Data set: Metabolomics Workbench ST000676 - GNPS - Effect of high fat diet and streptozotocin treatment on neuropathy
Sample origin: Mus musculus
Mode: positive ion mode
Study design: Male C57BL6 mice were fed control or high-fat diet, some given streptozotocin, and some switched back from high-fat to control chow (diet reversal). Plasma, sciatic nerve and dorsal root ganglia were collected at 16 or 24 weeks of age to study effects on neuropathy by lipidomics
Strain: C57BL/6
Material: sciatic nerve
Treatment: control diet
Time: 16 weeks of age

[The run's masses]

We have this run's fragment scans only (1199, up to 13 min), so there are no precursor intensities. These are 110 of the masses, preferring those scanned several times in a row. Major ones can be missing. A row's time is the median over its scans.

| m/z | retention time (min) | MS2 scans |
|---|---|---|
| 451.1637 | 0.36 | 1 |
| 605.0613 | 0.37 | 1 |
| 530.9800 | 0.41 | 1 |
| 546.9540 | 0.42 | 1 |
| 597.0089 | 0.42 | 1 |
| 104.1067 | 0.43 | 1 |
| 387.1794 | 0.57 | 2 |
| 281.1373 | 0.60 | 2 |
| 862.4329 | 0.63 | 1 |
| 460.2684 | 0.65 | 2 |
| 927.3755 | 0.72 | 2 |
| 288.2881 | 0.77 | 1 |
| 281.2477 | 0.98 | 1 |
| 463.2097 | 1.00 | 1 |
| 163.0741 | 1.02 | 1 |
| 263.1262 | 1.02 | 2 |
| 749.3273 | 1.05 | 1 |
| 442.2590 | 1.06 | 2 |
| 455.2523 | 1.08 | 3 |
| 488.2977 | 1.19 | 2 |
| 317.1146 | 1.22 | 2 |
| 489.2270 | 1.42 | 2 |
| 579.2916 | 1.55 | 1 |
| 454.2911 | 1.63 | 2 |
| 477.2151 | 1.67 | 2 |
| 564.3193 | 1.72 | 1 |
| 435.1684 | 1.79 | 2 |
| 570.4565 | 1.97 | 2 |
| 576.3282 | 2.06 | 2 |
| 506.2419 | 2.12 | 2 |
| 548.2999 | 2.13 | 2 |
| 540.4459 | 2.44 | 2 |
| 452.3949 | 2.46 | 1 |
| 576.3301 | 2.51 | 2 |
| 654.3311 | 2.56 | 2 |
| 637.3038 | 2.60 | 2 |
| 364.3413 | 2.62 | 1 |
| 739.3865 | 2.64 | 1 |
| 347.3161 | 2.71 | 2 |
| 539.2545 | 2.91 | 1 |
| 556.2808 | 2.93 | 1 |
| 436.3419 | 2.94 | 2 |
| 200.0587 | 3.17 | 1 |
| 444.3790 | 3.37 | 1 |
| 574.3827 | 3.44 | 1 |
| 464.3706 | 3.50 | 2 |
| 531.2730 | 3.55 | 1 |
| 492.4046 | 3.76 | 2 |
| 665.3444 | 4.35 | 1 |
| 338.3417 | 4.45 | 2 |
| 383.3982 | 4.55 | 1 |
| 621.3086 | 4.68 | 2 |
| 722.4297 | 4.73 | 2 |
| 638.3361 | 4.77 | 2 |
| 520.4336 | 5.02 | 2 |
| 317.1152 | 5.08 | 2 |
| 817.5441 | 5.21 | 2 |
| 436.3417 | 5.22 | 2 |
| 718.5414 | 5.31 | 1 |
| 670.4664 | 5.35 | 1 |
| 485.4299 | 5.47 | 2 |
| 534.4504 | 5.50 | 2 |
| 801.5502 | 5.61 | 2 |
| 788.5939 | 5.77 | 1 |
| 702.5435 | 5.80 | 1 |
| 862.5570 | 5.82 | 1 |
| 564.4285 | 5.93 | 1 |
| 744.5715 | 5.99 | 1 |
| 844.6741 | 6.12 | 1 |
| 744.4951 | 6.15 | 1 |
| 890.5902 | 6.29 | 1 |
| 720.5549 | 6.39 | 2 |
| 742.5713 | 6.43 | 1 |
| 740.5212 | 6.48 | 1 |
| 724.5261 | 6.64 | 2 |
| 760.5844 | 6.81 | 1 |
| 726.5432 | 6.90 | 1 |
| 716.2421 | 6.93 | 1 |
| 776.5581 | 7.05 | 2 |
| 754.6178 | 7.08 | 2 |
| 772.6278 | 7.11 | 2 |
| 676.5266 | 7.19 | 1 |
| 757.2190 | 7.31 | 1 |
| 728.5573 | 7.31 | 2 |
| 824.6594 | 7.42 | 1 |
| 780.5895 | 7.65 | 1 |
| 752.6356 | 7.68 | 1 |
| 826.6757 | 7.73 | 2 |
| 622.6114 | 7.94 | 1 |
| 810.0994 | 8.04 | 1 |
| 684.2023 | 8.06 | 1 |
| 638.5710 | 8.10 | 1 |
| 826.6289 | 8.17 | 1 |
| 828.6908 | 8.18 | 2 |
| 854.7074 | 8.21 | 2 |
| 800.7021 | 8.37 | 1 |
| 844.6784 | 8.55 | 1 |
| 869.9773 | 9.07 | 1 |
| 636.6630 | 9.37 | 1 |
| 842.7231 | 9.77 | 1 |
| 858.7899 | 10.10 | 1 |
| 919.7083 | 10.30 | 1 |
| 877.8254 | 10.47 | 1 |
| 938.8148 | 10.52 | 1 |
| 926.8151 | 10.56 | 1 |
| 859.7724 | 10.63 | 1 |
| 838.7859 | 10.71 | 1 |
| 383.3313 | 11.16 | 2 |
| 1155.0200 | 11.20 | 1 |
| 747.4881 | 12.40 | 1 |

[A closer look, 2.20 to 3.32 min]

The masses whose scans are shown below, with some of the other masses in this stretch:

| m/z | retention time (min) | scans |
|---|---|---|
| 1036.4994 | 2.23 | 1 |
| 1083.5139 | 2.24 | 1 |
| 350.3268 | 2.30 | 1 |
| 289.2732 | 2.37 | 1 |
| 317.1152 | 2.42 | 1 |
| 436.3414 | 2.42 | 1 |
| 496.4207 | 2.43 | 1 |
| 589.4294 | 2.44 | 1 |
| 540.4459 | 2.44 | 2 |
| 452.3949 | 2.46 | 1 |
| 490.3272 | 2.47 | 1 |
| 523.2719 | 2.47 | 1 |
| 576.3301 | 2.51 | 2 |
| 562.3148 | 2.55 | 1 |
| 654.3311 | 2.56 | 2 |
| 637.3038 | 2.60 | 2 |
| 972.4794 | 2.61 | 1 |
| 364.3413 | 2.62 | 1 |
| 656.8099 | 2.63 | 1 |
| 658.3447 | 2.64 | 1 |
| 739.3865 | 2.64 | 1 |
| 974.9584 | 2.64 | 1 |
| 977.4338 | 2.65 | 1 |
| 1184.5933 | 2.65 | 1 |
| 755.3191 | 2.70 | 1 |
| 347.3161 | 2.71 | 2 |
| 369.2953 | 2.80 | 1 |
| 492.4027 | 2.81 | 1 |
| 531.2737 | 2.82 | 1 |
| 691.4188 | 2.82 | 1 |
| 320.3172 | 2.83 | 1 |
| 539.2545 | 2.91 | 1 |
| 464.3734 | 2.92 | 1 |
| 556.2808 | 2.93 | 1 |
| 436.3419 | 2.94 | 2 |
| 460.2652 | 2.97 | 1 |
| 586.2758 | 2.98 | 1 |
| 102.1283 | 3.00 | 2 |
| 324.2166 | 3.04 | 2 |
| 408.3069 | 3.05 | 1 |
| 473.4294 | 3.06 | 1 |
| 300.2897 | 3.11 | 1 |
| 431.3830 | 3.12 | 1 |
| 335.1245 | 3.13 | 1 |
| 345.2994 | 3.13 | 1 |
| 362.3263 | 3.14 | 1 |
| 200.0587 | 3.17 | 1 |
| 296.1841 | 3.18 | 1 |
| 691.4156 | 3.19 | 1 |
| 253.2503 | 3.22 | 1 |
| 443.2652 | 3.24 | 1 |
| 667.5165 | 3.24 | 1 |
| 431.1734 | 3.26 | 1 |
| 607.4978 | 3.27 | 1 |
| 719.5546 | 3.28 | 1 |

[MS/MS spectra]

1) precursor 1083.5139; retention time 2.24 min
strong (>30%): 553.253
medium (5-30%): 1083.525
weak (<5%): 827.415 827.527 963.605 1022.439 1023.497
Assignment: Ion formula probably C66H76NaO12+. This ion alone may not settle the call. Much of the strong signal is not assigned to this ion.

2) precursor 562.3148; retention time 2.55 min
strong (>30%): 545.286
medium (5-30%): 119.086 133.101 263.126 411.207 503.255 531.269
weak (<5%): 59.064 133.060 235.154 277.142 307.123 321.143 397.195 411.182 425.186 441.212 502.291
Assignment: Mass differences fit NH3 to 545.286. Small ions: 133.101 C10H13+, 119.086 C9H11+.

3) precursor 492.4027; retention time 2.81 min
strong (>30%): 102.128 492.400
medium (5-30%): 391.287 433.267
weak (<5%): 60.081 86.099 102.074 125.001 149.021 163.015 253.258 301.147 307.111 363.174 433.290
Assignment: Ion formula probably C30H54NO4+. A better scan would help confirm this.
Assigned peaks: 492.400 = C30H54NO4+ (precursor); 102.128 = C6H16N+

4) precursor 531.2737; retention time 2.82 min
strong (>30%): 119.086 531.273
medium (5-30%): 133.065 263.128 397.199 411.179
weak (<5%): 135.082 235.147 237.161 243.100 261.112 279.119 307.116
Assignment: Ion formula probably C33H39O6+. This ion alone may not settle the call.
Assigned peaks: 531.273 = C33H39O6+ (precursor); 411.179 = C24H27O6+; 397.199 = C24H29O5+; 307.116 = C16H19O6+; 263.128 = C15H19O4+; 243.100 = C15H15O3+; 235.147 = C18H19+; 133.065 = C9H9O+; 119.086 = C9H11+

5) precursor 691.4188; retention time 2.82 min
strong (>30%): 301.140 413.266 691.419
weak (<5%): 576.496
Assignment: Ion formula probably C40H60NaO8+.
Assigned peaks: 691.419 = C40H60NaO8+ (precursor); 301.140 = C16H22NaO4+

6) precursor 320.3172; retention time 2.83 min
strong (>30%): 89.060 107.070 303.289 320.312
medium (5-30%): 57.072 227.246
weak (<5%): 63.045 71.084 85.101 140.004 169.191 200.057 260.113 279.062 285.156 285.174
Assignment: [M+NH4]+ of C18H38O3; a weak lead is 2-(2-tetradecoxyethoxy)ethanol, CCCCCCCCCCCCCCOCCOCCO or something close to it.
Assigned peaks: 320.312 = C18H42NO3+ (precursor); 303.289 = C18H39O3+ (loss of NH3); 107.070 = C4H11O3+

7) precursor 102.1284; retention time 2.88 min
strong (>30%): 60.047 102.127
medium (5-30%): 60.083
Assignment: Ion formula probably C6H16N+.

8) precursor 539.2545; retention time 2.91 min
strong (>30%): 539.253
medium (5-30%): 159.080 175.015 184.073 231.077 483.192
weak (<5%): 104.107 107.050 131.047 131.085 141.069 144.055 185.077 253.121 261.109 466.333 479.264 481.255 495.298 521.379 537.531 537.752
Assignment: Mass differences fit C4H8 to 483.192. Small ions: 141.069 C11H9+, 131.085 C10H11+, 107.050 C7H7O+, 104.107 C5H14NO+.

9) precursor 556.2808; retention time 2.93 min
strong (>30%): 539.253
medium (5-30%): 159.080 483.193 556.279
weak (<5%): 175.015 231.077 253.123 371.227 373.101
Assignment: Mass differences fit NH3 to 539.253. Tentative formulas, best first: C30H39FN3O6+ 0.12.

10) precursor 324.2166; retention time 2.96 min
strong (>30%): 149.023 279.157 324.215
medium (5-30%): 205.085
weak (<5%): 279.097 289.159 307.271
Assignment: The ion is C18H30NO4+. A better scan would help confirm this.
Assigned peaks: 324.215 = C18H30NO4+ (precursor); 279.157 = C16H23O4+ (loss of C2H7N); 149.023 = C8H5O3+

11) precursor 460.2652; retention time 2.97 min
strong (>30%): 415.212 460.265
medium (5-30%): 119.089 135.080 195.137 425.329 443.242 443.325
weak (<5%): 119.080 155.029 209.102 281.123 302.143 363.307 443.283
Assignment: Small ions: 135.080 C9H11O+, 119.080 C4H11N2O2+.

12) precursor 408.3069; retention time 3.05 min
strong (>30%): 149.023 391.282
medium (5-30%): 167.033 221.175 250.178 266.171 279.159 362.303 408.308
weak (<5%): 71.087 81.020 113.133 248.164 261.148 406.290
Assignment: Ion C24H42NO4+, likely [M+NH4]+ of C24H38O4; structure open. Likely class: Benzene and substituted derivatives.
Assigned peaks: 408.308 = C24H42NO4+ (precursor); 391.282 = C24H39O4+ (loss of NH3); 362.303 = C23H40NO2+ (loss of CH2O2); 279.159 = C16H23O4+; 221.175 = C11H25O4+; 167.033 = C8H7O4+; 149.023 = C8H5O3+

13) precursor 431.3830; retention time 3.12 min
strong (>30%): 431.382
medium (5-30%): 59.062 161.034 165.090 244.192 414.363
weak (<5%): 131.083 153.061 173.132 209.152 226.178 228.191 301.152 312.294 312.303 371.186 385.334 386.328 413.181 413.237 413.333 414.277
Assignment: Small ions: 173.132 C13H17+.

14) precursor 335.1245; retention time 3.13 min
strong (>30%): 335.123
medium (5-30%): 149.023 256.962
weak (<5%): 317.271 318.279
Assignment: Likely Benzyl butyl phthalate, CCCCOC(=O)c1ccccc1C(=O)OCc1ccccc1 or a close isomer (C19H20O4, [M+Na]+). Likely class: Benzene and substituted derivatives. This ion alone may not settle the call.
Assigned peaks: 335.123 = C19H20NaO4+ (precursor); 149.023 = C8H5O3+

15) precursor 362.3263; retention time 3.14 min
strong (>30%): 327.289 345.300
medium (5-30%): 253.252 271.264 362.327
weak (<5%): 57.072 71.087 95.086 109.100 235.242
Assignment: Likely the lipid MG 17:0 (C20H40O4, [M+NH4]+).
Assigned peaks: 362.327 = C20H44NO4+ (precursor); 345.300 = C20H41O4+ (loss of NH3); 327.289 = C20H39O3+ (loss of H2O + NH3); 271.264 = C17H35O2+ (loss of C3H9NO2); 253.252 = C17H33O+

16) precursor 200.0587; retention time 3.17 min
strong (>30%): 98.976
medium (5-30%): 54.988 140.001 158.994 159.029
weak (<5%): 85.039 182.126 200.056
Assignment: Probably not a sample metabolite as such: calcium adduct ion, CaC7H14NO3+.

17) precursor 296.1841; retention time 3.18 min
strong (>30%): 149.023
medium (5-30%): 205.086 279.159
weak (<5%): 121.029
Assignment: [M+NH4]+ of C16H22O4; a weak lead is Dibutyl phthalate, CCCCOC(=O)c1ccccc1C(=O)OCCCC or something close to it. Likely class: Benzene and substituted derivatives.
Assigned peaks: 279.159 = C16H23O4+ (loss of NH3); 149.023 = C8H5O3+

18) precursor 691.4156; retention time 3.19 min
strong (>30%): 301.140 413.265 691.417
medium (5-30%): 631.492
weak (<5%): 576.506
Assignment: Ion formula probably C40H60NaO8+.
Assigned peaks: 691.417 = C40H60NaO8+ (precursor); 413.265 = C24H38NaO4+; 301.140 = C16H22NaO4+

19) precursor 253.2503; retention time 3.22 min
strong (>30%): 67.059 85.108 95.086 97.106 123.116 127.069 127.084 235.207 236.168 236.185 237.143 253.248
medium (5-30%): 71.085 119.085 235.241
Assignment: Small ions: 123.116 C9H15+.

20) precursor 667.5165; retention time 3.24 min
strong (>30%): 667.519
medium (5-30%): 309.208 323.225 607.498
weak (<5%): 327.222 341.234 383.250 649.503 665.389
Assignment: Tentative formulas, best first: C36H73N2NaO5P+ 0.10.

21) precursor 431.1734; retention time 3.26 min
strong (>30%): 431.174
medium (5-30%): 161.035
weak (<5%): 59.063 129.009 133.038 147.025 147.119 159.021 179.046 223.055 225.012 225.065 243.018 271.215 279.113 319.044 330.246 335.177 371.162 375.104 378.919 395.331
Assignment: Ion formula probably C20H33O6P2+.
Possible structures for C20H32O6P2 [M+H]+ (probability): COP1OCC2(CO1)COP(Oc1ccc(C(C)(C)C)cc1C(C)(C)C)OC2 (in silico) 17%; not listed 83%
Assigned peaks: 431.174 = C20H33O6P2+ (precursor); 335.177 = C19H28O3P+ (loss of CH5O3P); 243.018 = C6H13O6P2+; 161.035 = C6H10O3P+; 159.021 = C6H8O3P+

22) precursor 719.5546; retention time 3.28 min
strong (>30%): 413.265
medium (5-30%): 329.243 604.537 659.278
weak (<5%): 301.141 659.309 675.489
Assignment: Tentative formulas, best first: C40H76N2NaO7+ 0.09.

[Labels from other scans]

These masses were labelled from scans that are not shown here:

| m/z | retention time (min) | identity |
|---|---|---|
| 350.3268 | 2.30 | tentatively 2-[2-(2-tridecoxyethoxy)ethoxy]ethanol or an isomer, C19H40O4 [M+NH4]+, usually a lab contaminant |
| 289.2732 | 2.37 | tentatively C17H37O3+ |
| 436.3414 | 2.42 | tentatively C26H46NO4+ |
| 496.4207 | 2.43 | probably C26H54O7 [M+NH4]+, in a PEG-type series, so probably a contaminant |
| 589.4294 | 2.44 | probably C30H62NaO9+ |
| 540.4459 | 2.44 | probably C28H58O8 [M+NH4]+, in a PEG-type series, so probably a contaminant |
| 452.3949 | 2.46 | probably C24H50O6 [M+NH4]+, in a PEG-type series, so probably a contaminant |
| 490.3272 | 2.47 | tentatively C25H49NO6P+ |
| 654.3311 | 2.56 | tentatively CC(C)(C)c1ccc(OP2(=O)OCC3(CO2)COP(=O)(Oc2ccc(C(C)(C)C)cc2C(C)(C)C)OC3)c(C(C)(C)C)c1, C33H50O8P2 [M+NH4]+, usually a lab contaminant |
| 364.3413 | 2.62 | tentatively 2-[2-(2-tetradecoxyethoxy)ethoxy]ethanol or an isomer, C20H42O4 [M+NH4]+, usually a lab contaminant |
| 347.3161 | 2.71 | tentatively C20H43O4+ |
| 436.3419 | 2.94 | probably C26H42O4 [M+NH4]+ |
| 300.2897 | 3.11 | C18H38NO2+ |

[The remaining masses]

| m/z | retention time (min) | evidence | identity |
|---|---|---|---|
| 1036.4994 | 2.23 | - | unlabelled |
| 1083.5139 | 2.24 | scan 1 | tentatively C66H76NaO12+ (the spectrum may be mixed) |
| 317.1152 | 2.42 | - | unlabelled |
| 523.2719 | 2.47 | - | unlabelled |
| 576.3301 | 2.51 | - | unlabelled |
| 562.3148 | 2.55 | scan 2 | unlabelled |
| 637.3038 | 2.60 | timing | probably [M+H]+ of the molecule that gives 654.3311 (C33H50O8P2), usually a lab contaminant |
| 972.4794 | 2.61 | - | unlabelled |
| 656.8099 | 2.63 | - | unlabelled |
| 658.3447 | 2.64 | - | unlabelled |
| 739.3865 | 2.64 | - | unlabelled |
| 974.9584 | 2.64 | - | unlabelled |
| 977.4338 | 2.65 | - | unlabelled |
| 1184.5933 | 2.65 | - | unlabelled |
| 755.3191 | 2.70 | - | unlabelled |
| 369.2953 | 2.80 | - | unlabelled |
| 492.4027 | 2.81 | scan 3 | tentatively C30H54NO4+ |
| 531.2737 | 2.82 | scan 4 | tentatively C33H39O6+ |
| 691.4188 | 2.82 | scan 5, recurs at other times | tentatively C40H60NaO8+ (perhaps background, or a peak's tail) |
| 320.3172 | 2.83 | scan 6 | tentatively 2-(2-tetradecoxyethoxy)ethanol or an isomer, C18H38O3 [M+NH4]+, usually a lab contaminant |
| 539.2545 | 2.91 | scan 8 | unlabelled |
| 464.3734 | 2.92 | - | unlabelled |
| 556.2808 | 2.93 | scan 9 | unlabelled |
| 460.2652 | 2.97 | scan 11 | unlabelled |
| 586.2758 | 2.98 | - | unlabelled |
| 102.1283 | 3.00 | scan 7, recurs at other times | tentatively C6H16N+ (perhaps background, or a peak's tail) |
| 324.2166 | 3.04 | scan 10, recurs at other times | probably C18H30NO4+ (perhaps background, or a peak's tail) |
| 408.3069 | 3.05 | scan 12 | probably C24H38O4 [M+NH4]+ |
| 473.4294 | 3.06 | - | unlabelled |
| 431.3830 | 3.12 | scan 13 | unlabelled |
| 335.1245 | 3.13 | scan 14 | likely Benzyl butyl phthalate or an isomer, C19H20O4 [M+Na]+, usually a lab contaminant |
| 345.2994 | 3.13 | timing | probably [M+H]+ of the molecule that gives 362.3263 (likely MG 17:0) |
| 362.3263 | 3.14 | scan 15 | likely MG 17:0, C20H40O4 [M+NH4]+ |
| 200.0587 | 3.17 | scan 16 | probably a calcium adduct ion |
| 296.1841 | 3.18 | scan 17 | tentatively Dibutyl phthalate or an isomer, C16H22O4 [M+NH4]+, usually a lab contaminant |
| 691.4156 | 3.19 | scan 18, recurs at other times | tentatively C40H60NaO8+ (perhaps background, or a peak's tail) |
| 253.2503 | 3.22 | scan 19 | unlabelled |
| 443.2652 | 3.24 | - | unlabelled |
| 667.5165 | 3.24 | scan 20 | unlabelled |
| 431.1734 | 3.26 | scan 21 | tentatively C20H33O6P2+ |
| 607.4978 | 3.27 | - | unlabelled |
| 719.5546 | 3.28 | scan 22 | unlabelled |

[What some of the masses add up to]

- At 2.56 min, 2 masses probably come from one molecule, tentatively CC(C)(C)c1ccc(OP2(=O)OCC3(CO2)COP(=O)(Oc2ccc(C(C)(C)C)cc2C(C)(C)C)OC3)c(C(C)(C)C)c1 (C33H50O8P2), usually a lab contaminant: 654.3311 [M+NH4]+ and 637.3038 [M+H]+.
- At 3.14 min, 2 masses probably come from one molecule, likely MG 17:0 (C20H40O4): 362.3263 [M+NH4]+ and 345.2994 [M+H]+.